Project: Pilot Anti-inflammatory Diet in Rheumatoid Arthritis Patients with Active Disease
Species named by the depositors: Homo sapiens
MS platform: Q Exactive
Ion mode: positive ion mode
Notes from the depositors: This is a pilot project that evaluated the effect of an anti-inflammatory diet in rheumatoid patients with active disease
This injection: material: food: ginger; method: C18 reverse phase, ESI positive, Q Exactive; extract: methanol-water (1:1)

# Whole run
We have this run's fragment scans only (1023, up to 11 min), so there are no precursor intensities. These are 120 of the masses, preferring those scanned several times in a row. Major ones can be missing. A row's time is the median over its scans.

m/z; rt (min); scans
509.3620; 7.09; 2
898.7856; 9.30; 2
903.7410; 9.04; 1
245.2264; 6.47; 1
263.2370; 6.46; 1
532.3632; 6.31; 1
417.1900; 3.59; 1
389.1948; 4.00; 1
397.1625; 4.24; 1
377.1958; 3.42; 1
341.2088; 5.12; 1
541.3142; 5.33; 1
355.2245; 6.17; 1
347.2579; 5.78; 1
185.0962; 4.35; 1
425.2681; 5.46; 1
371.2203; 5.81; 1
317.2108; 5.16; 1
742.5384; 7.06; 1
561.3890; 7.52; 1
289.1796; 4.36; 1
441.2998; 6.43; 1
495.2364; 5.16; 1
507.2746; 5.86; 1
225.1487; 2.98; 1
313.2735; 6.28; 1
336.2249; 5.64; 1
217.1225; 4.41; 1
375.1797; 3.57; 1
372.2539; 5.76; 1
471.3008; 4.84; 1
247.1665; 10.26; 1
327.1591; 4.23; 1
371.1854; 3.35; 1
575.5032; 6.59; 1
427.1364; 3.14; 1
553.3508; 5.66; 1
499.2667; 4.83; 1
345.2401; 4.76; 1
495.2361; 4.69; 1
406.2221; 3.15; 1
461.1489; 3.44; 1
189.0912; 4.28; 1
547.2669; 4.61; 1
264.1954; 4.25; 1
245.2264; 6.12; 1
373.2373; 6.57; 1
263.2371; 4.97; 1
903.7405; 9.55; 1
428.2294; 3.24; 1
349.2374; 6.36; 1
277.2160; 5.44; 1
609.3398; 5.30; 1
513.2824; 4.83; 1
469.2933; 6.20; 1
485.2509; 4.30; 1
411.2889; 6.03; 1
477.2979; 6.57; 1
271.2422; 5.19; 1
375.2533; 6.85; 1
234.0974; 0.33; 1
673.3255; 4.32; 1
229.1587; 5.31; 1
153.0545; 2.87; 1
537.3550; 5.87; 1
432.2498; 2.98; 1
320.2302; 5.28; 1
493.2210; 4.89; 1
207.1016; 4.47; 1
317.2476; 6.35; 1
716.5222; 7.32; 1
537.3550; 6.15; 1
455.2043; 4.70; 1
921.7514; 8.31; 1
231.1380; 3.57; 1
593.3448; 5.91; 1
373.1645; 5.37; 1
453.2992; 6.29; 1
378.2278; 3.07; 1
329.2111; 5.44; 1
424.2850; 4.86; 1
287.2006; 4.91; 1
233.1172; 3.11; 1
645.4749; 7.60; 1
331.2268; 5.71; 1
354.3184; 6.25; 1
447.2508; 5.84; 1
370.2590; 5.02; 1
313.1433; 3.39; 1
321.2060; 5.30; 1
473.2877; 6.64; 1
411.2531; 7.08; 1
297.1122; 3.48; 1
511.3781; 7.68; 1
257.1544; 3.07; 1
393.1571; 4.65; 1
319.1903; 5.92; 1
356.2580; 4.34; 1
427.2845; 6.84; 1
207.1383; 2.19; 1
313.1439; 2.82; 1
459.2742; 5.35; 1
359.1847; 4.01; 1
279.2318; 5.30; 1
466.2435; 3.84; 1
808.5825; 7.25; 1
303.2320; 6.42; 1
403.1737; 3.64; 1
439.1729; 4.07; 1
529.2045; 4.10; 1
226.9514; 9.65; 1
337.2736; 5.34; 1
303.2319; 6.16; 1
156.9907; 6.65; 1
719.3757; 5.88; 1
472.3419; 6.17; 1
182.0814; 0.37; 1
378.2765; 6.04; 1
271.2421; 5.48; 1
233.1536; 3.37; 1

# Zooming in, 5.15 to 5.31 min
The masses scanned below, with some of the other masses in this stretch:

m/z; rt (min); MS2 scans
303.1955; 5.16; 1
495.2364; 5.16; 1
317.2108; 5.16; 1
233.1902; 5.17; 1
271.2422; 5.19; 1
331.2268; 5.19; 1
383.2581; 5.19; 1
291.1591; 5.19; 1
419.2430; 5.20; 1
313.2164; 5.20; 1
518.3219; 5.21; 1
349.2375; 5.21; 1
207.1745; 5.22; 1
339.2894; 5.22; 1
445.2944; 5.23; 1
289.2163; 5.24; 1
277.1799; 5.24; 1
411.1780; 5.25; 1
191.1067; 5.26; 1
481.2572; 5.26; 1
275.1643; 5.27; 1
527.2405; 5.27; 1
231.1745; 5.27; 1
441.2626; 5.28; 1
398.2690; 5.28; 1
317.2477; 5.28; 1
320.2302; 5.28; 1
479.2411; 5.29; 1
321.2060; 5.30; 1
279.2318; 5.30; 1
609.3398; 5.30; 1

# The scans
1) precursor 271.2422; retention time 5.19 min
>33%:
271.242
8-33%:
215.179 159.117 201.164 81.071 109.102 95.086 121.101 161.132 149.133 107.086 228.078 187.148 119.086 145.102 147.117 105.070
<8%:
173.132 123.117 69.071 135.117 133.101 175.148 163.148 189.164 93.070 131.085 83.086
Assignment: Peaks explained: 215.179 C16H23+, 201.164 C15H21+, 159.117 C12H15+, 109.102 C8H13+, 95.086 C7H11+, 81.071 C6H9+. Composition C20H31+; not identified further.

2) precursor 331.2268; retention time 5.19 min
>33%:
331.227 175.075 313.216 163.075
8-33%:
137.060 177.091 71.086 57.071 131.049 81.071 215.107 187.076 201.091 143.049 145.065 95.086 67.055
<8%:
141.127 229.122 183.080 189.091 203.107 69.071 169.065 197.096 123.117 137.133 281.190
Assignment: Fragment formulas: 313.216 C21H29O2+, 177.091 C11H13O2+, 175.075 C11H11O2+, 163.075 C10H11O2+. Composition C21H31O3+; not identified further.

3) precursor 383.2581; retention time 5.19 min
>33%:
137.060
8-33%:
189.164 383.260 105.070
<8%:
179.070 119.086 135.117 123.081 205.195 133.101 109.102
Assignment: Peaks explained: 189.164 C14H21+, 179.070 C10H11O3+, 105.070 C8H9+. Composition C25H35O3+; not identified further.

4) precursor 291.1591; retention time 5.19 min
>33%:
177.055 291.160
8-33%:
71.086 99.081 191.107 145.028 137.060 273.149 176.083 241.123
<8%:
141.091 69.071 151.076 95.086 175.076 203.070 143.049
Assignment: Peaks explained: 191.107 C12H15O2+, 177.055 C10H9O3+, 99.081 C6H11O+, 71.086 C5H11+. Tentatively 3-hydroxy-1-(4-hydroxy-3-methoxyphenyl)deca-1,3-dien-5-one, CCCCCC(=O)C=C(O)C=Cc1ccc(O)c(OC)c1 (C17H22O4, [M+H]+).
Ranked candidates for C17H22O4 [M+H]+:
- 3-hydroxy-1-(4-hydroxy-3-methoxyphenyl)deca-1,3-dien-5-one, CCCCCC(=O)C=C(O)C=Cc1ccc(O)c(OC)c1, p=52%
- CCCCCC(=O)C=C(O)C=Cc1ccc(O)c(CO)c1, p=4%
- other, p=44%

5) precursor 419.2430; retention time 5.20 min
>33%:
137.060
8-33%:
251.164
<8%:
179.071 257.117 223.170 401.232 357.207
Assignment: Fragment formulas: 257.117 C16H17O3+, 251.164 C15H23O3+, 179.071 C10H11O3+. Tentative composition C24H35O6+.

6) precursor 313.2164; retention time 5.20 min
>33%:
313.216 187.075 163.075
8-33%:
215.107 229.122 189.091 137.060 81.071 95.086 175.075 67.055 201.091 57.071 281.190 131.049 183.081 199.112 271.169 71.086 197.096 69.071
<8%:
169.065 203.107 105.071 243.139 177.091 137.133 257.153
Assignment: Assigned ions: 215.107 C14H15O2+, 187.075 C12H11O2+, 163.075 C10H11O2+. Composition C21H29O2+; not identified further.

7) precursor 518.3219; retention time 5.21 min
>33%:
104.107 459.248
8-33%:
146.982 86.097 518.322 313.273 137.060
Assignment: Losses: C3H9N (trimethylamine) to 459.248. Marker ions: 104.107 choline. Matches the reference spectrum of LPC 16:0: C24H50NO7P, ion [M+Na]+.

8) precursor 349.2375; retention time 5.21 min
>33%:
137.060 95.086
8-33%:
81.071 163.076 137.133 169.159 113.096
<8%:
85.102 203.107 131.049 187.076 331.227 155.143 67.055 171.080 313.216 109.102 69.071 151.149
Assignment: Fragment formulas: 169.159 C11H21O+, 163.076 C10H11O2+, 137.133 C10H17+, 113.096 C7H13O+, 95.086 C7H11+, 81.071 C6H9+. Composition C21H33O4+; not identified further.

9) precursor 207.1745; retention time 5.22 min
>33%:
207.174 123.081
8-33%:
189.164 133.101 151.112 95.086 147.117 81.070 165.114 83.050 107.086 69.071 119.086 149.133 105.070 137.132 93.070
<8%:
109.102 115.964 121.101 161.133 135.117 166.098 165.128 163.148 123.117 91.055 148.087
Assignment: Assigned product ions: 189.164 C14H21+, 133.101 C10H13+, 123.081 C8H11O+. Composition C14H23O+; not identified further.

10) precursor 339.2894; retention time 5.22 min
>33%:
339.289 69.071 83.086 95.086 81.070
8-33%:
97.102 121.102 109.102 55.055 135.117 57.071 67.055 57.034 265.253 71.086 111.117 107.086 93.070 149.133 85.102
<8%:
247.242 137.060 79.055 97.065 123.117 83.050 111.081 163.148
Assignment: Fragments: 95.086 C7H11+, 83.086 C6H11+, 81.070 C6H9+, 69.071 C5H9+. Composition C21H39O3+; not identified further.

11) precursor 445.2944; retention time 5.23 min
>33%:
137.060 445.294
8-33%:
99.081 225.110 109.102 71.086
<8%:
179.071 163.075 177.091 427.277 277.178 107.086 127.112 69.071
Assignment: Fragments: 179.071 C10H11O3+, 109.102 C8H13+, 99.081 C6H11O+, 71.086 C5H11+. Tentative composition C27H41O5+.

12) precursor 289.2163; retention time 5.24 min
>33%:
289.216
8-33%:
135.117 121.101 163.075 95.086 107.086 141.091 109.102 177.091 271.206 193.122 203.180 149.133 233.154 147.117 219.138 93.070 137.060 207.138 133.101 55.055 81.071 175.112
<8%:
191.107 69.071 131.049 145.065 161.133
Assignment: Composition C19H29O2+; not identified further.

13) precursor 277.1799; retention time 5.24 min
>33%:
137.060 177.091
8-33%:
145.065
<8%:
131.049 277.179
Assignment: Fragment formulas: 177.091 C11H13O2+, 145.065 C10H9O+. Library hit: 6-Gingerol; C17H26O4; [M+H-H2O]+; CCCCCC(O)CC(=O)CCc1ccc(O)c(OC)c1.

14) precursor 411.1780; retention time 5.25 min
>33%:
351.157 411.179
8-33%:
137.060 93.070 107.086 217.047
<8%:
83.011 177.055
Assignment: Peaks explained: 351.157 C20H24NaO4+, 107.086 C8H11+, 93.070 C7H9+. Ion C22H28NaO6+, likely [M+Na]+ of C22H28O6; structure open.

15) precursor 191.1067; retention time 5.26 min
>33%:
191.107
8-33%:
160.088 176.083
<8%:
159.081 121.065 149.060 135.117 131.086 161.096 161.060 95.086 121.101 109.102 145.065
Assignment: Assigned product ions: 159.081 C11H11O+, 121.065 C8H9O+. Composition C12H15O2+; not identified further. Possibly formed in the source.

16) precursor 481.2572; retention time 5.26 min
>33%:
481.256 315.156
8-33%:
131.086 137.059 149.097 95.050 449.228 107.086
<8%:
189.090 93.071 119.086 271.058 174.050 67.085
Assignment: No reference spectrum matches. No formula scored well. Low-mass fragments fit 149.097 C10H13O+, 131.086 C10H11+, 107.086 C8H11+, 95.050 C6H7O+, 93.071 C7H9+.

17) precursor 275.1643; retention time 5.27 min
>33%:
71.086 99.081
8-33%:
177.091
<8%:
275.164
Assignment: Assigned product ions: 99.081 C6H11O+, 71.086 C5H11+. Composition C17H23O3+; not identified further.

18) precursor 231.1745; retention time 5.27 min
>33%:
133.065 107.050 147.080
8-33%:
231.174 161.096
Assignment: Assigned product ions: 161.096 C11H13O+, 147.080 C10H11O+, 133.065 C9H9O+, 107.050 C7H7O+. Composition C16H23O+; not identified further.

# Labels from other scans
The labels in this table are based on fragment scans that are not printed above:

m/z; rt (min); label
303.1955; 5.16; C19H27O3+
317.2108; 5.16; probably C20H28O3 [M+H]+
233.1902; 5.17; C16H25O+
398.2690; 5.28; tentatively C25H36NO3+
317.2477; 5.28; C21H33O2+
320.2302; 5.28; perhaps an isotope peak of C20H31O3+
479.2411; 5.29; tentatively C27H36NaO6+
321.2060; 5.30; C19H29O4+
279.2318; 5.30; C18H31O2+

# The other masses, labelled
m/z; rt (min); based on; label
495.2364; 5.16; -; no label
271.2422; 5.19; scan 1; C20H31+
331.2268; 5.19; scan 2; C21H31O3+
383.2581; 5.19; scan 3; C25H35O3+
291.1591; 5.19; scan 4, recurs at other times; tentatively 3-hydroxy-1-(4-hydroxy-3-methoxyphenyl)deca-1,3-dien-5-one, C17H22O4 [M+H]+ (perhaps background, or a peak's tail)
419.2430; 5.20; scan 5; tentatively C24H35O6+
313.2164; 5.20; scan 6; C21H29O2+
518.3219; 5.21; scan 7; putatively LPC 16:0, C24H50NO7P [M+Na]+
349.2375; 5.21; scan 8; C21H33O4+
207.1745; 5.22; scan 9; C14H23O+
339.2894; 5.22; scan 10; C21H39O3+
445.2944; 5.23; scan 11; tentatively C27H41O5+
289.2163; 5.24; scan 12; C19H29O2+
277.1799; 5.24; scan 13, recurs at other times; putatively 6-Gingerol, C17H26O4 [M+H-H2O]+ (perhaps background, or a peak's tail)
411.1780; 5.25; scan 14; probably C22H28O6 [M+Na]+
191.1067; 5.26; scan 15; C12H15O2+
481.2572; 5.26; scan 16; no label
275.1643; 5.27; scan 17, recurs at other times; C17H23O3+ (perhaps background, or a peak's tail)
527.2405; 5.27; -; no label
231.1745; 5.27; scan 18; C16H23O+
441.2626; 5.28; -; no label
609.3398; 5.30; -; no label